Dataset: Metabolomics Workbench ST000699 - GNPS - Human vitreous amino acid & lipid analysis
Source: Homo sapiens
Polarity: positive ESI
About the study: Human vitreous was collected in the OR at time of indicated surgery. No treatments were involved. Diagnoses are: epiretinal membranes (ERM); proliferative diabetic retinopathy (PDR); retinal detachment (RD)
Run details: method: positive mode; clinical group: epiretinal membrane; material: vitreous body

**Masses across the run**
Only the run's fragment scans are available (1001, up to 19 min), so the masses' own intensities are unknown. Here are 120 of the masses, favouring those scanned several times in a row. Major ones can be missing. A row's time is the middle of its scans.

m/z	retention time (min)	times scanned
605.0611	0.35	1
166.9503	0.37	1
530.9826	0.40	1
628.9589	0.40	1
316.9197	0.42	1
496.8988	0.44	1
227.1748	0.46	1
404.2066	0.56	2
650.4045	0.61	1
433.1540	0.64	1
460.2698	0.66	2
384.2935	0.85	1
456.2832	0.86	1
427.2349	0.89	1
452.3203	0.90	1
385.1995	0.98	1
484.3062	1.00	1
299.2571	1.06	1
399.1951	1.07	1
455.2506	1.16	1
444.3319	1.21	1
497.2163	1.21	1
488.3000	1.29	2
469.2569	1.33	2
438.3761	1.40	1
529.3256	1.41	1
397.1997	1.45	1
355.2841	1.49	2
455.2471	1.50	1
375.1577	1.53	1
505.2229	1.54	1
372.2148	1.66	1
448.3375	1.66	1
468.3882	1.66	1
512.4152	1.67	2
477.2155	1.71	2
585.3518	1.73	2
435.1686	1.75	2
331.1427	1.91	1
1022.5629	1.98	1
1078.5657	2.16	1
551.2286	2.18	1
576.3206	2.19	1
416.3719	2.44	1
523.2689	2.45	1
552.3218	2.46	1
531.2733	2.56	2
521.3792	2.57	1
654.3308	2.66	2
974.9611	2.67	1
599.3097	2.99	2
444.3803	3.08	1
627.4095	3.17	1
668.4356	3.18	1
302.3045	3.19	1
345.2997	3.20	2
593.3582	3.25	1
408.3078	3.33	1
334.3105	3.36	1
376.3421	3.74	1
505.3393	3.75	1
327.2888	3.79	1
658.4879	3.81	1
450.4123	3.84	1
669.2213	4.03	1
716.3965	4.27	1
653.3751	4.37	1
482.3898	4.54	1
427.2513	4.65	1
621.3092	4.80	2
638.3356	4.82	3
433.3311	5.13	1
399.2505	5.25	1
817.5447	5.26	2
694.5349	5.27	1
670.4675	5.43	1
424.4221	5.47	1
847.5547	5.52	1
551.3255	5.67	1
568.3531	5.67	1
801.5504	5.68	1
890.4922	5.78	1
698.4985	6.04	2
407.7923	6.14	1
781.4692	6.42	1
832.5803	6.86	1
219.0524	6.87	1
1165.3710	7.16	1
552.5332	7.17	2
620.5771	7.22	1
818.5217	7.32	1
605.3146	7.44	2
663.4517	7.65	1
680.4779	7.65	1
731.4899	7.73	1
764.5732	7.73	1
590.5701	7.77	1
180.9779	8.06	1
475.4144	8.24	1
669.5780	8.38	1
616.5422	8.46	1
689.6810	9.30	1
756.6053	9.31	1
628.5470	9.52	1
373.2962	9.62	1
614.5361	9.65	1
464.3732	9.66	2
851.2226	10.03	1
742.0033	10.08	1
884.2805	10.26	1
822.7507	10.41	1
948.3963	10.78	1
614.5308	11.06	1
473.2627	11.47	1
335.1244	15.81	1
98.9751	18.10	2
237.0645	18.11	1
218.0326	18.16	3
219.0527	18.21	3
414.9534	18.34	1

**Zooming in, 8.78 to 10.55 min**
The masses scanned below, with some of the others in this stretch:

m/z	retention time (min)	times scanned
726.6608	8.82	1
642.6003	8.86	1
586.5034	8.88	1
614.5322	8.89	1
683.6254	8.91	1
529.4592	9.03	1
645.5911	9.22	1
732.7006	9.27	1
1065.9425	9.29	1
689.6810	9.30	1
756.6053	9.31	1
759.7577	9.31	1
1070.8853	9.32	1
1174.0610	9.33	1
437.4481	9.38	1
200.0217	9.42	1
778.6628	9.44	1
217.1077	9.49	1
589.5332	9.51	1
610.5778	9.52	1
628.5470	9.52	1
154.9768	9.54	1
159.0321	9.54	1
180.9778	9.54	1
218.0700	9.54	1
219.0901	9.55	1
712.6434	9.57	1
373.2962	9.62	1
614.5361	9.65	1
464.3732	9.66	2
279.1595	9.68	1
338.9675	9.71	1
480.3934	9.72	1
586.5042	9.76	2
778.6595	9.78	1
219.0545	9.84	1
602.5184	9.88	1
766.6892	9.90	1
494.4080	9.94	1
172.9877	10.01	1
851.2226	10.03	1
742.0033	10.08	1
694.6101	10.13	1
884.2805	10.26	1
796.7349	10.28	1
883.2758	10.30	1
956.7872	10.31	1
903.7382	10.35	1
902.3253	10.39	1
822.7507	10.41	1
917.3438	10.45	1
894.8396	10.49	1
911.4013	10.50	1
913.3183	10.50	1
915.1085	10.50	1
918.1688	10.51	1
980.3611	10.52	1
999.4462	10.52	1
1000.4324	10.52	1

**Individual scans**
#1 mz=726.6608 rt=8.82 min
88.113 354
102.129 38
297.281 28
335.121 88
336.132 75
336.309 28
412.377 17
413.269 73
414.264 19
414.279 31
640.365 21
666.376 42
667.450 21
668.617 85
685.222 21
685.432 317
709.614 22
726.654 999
Best ion formula, uncertain: C44H88NO6+. A better scan would help confirm this.

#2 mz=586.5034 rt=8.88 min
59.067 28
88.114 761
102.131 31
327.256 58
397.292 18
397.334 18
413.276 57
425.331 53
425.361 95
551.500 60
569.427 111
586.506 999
Composition C34H68NO6+; not identified further. A better scan would help confirm this. Estimated probability 0.93.
Fragment ions:
327.256 = C19H35O4+
425.361 = C26H49O4+ loss of C8H19NO2
586.506 = C34H68NO6+ precursor

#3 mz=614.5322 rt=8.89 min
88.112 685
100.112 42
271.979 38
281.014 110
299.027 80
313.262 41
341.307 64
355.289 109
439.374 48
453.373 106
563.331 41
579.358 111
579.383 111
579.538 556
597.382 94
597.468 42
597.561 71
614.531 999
Low-mass fragments fit 100.112 C6H14N+, 88.112 C5H14N+.

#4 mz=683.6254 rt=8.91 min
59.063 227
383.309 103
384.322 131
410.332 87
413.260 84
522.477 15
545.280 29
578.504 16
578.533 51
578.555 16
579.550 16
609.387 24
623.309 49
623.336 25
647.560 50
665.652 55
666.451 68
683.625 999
Best ion formula, uncertain: C41H83N2O5+. This ion alone may not settle the call.

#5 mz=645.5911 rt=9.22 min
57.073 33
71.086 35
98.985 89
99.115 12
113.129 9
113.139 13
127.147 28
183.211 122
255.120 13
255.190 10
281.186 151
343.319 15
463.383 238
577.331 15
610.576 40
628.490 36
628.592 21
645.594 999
Likely formula C39H81O4P ([M+H]+, ion C39H82O4P+). A better scan would help confirm this. Estimated probability 0.86.
Fragment ions:
71.086 = C5H11+
98.985 = H4O4P+
127.147 = C9H19+
183.211 = C13H27+
281.186 = C13H30O4P+
645.594 = C39H82O4P+ precursor
Structure candidates for C39H81O4P [M+H]+, most likely first:
tris(10,10-dimethylundecyl) phosphate, CC(C)(C)CCCCCCCCCOP(=O)(OCCCCCCCCCC(C)(C)C)OCCCCCCCCCC(C)(C)C, p=6%
tritridecyl phosphate, CCCCCCCCCCCCCOP(=O)(OCCCCCCCCCCCCC)OCCCCCCCCCCCCC, p=6%
tris(11-methyldodecyl) phosphate, CC(C)CCCCCCCCCCOP(=O)(OCCCCCCCCCCC(C)C)OCCCCCCCCCCC(C)C, p=4%
not listed, p=84%

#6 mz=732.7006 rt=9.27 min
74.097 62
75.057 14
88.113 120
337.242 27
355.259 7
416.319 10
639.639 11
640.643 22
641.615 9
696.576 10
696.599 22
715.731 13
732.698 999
Low-mass fragments fit 88.113 C5H14N+, 74.097 C4H12N+.

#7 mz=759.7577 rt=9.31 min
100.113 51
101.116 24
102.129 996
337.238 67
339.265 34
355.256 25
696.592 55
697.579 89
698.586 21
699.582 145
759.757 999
Low-mass fragments fit 102.129 C6H16N+, 100.113 C6H14N+.

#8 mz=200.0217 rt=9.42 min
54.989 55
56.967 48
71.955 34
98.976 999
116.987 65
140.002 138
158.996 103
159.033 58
Probably not a sample metabolite as such: calcium adduct ion, CaC6H10NO4+. Estimated probability 0.80.

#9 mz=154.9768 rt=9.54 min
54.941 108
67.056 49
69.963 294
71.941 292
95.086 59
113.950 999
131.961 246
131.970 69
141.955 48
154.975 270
Reads as inorganic or metal-containing ion. Estimated probability 0.80.

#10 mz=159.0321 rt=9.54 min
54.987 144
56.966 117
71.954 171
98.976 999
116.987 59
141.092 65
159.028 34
Reads as inorganic or metal-containing ion. Estimated probability 0.80.

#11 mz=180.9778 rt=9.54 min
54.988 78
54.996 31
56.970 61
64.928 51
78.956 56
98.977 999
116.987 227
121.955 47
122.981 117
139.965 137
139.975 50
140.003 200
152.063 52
Reads as inorganic or metal-containing ion. Estimated probability 0.80.

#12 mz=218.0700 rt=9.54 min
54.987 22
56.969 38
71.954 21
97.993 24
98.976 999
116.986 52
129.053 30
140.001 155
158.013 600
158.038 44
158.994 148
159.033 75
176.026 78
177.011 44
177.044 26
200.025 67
Probably not a sample metabolite as such: calcium adduct ion, CaC7H16NO4+. Estimated probability 0.62.

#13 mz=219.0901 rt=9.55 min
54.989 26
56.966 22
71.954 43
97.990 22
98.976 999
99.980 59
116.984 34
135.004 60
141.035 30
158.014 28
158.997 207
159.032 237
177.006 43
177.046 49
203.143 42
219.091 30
Reads as metal adduct ion. Estimated probability 0.71.

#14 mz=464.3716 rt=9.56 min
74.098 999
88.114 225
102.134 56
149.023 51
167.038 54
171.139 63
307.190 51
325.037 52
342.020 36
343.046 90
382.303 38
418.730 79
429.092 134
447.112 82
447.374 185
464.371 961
Best ion formula, uncertain: C28H50NO4+. A better scan would help confirm this. Some main peaks are unassigned, so the spectrum may be mixed.

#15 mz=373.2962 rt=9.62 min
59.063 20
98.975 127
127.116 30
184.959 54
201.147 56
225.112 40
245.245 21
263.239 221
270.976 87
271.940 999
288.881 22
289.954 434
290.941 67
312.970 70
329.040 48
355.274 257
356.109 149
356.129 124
Best ion formula, uncertain: C21H41O5+. Some main peaks are unassigned, so the spectrum may be mixed.

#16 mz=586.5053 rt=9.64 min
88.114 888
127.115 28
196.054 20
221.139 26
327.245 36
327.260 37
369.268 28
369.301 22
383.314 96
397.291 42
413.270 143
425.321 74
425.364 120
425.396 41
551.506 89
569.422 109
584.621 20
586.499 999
Composition C34H68NO6+; not identified further. A better scan would help confirm this.

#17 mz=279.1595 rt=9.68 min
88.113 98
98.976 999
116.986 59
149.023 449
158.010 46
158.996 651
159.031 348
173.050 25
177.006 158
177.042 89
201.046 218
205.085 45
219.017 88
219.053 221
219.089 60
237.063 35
Probably not a sample metabolite as such: calcium adduct ion, CaC10H27N2O4+. Estimated probability 0.73.

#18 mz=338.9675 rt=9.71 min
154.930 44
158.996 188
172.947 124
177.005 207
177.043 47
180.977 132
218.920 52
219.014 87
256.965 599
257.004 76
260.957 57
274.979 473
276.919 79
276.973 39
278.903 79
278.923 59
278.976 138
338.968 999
Reads as inorganic or metal-containing ion. Estimated probability 0.80.

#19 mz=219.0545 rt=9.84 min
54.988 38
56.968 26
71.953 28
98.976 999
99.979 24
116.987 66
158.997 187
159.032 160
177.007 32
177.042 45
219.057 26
Reads as metal adduct ion. Estimated probability 0.60.

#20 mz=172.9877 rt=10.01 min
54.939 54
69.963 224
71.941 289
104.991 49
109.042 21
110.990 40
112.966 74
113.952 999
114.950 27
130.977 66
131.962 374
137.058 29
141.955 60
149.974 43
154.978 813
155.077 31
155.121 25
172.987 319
Reads as inorganic or metal-containing ion. Estimated probability 0.80.

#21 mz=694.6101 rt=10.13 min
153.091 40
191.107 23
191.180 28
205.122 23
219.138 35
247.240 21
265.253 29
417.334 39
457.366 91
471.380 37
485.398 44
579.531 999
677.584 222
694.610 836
Precursor loses NH3 to 677.584. Candidate ion formulas, none certain: C41H80N3O5+, score 0.29.

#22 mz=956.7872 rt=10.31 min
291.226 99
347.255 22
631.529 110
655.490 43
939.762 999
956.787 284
Likely formula C59H102O8 ([M+NH4]+, ion C59H106NO8+). Estimated probability 0.75.
Fragment ions:
631.529 = C40H71O5+
655.490 = C41H67O6+
939.762 = C59H103O8+ loss of NH3
956.787 = C59H106NO8+ precursor

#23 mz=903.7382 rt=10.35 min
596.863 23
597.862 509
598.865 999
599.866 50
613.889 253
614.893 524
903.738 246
Best ion formula, uncertain: C57H100NaO6+.

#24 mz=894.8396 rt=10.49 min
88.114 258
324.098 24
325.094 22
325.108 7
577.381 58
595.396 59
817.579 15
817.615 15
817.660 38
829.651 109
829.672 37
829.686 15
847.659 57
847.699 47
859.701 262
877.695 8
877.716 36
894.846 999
Best ion formula, uncertain: C56H112NO6+. A better scan would help confirm this.

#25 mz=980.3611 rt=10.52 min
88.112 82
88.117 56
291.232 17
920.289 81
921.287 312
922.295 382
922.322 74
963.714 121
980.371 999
Precursor loses C3H9N to 921.287. Low-mass fragments fit 88.112 C5H14N+.

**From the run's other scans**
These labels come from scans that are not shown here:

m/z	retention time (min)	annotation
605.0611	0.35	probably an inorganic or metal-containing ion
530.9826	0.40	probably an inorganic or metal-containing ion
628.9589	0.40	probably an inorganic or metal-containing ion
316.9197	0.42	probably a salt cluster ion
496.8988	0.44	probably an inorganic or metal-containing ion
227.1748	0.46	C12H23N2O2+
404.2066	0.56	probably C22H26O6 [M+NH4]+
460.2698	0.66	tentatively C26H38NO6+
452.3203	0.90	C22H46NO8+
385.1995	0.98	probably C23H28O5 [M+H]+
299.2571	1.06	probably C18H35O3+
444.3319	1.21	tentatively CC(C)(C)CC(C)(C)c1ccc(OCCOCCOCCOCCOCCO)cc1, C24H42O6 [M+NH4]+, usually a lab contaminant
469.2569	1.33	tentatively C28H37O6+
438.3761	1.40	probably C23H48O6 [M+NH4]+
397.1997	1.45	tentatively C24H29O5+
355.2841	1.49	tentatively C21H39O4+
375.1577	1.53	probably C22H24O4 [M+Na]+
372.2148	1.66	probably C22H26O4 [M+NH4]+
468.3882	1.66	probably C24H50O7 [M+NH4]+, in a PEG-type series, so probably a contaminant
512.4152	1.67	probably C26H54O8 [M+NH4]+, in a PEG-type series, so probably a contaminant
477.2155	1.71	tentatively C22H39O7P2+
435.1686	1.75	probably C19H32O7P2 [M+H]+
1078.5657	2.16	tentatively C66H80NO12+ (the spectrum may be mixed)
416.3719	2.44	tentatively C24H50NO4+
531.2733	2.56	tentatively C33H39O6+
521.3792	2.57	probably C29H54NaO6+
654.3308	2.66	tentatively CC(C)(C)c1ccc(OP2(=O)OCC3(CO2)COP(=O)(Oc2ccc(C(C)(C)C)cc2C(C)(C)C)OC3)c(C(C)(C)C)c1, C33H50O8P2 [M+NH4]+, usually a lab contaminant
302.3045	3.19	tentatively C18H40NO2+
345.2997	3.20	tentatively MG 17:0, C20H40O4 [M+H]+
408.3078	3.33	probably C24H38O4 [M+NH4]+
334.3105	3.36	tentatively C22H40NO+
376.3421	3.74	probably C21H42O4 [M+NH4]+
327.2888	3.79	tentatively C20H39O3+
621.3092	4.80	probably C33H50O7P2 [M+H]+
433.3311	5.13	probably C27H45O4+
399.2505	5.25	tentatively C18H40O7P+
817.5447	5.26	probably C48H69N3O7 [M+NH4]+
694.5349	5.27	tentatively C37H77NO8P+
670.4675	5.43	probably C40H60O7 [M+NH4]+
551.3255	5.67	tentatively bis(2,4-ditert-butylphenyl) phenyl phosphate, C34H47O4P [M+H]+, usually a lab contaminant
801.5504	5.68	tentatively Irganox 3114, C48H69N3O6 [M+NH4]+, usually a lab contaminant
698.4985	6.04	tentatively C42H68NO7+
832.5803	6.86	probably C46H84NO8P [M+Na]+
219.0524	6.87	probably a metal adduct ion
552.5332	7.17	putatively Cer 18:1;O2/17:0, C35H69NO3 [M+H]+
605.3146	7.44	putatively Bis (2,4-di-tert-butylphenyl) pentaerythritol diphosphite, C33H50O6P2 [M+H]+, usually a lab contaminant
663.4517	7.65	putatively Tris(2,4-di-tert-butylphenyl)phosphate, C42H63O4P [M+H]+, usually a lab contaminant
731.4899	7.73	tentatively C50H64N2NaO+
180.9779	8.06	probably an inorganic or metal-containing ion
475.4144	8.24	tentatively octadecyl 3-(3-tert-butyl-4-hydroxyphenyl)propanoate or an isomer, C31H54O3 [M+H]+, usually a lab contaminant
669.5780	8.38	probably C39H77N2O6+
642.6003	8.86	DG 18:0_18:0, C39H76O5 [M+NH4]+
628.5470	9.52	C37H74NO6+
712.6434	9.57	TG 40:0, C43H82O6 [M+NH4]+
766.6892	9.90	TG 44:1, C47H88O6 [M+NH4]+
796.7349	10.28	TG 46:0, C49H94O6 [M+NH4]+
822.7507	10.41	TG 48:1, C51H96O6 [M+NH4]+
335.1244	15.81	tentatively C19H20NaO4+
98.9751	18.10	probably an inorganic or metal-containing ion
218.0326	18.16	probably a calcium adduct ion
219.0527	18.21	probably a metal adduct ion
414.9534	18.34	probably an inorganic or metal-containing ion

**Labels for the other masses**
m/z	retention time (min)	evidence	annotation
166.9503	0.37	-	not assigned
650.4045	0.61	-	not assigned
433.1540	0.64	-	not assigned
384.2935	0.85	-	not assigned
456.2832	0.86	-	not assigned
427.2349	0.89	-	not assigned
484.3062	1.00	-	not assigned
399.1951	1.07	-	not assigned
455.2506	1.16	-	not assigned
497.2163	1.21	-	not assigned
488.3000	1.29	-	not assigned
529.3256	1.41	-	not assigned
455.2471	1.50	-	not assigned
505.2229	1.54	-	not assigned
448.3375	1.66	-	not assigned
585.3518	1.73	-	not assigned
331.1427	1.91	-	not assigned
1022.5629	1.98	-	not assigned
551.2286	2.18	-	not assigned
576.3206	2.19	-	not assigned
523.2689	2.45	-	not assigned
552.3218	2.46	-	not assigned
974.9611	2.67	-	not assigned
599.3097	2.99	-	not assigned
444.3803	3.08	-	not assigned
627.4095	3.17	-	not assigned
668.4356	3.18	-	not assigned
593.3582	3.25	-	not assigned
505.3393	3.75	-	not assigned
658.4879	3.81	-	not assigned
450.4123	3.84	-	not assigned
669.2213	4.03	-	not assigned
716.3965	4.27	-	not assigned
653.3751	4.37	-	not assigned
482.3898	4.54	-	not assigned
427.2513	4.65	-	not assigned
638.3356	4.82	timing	probably [M+NH4]+ of the molecule that gives 621.3092 (C33H50O7P2)
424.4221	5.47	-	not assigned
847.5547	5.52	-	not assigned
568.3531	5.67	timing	probably [M+NH4]+ of the molecule that gives 551.3255 (tentatively bis(2,4-ditert-butylphenyl) phenyl phosphate), usually a lab contaminant
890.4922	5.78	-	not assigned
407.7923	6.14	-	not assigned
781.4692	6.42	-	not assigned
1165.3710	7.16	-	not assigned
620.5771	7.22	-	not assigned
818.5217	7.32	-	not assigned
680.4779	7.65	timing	probably [M+NH4]+ of the molecule that gives 663.4517 (putatively Tris(2,4-di-tert-butylphenyl)phosphate), usually a lab contaminant
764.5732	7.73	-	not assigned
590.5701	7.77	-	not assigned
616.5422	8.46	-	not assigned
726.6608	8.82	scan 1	tentatively C44H88NO6+
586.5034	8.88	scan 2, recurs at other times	probably C34H68NO6+ (perhaps background, or a peak's tail)
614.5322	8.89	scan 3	not assigned
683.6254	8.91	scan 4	tentatively C41H83N2O5+
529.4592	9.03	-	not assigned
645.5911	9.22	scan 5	probably C39H81O4P [M+H]+
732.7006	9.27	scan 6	not assigned
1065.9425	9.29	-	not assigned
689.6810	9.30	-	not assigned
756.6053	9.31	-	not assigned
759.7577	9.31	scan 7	not assigned
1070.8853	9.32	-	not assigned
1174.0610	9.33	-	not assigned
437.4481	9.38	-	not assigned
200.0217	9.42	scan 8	probably a calcium adduct ion
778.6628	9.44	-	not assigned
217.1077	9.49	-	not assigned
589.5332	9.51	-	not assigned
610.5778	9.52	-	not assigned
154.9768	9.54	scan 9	probably an inorganic or metal-containing ion
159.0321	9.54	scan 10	probably an inorganic or metal-containing ion
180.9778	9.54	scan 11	probably an inorganic or metal-containing ion
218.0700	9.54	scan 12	probably a calcium adduct ion
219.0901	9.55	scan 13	probably a metal adduct ion
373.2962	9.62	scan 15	tentatively C21H41O5+ (the spectrum may be mixed)
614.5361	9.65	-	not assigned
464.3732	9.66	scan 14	tentatively C28H50NO4+ (the spectrum may be mixed)
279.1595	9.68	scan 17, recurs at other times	probably a calcium adduct ion (perhaps background, or a peak's tail)
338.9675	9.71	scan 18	probably an inorganic or metal-containing ion
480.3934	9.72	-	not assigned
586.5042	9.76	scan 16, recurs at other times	probably C34H68NO6+ (perhaps background, or a peak's tail)
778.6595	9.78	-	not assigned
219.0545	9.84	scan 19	probably a metal adduct ion
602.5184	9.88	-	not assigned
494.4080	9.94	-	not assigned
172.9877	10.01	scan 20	probably an inorganic or metal-containing ion
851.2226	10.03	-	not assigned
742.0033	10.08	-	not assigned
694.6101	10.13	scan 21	not assigned
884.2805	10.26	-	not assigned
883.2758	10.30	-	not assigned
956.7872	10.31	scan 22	probably C59H102O8 [M+NH4]+
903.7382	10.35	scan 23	tentatively C57H100NaO6+
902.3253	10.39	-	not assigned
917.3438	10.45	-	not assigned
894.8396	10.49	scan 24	tentatively C56H112NO6+
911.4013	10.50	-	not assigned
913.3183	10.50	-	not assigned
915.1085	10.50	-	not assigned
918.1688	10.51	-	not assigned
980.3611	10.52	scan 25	not assigned
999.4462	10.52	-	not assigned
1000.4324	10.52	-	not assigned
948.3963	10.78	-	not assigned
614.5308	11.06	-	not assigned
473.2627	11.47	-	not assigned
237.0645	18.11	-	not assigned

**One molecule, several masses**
- At 4.80 min, 2 masses probably come from one molecule, C33H50O7P2: 621.3092 [M+H]+ and 638.3356 [M+NH4]+.
- At 5.67 min, 2 masses probably come from one molecule, tentatively bis(2,4-ditert-butylphenyl) phenyl phosphate (C34H47O4P), usually a lab contaminant: 551.3255 [M+H]+ and 568.3531 [M+NH4]+.
- At 7.65 min, 2 masses probably come from one molecule, putatively Tris(2,4-di-tert-butylphenyl)phosphate (C42H63O4P), usually a lab contaminant: 663.4517 [M+H]+ and 680.4779 [M+NH4]+.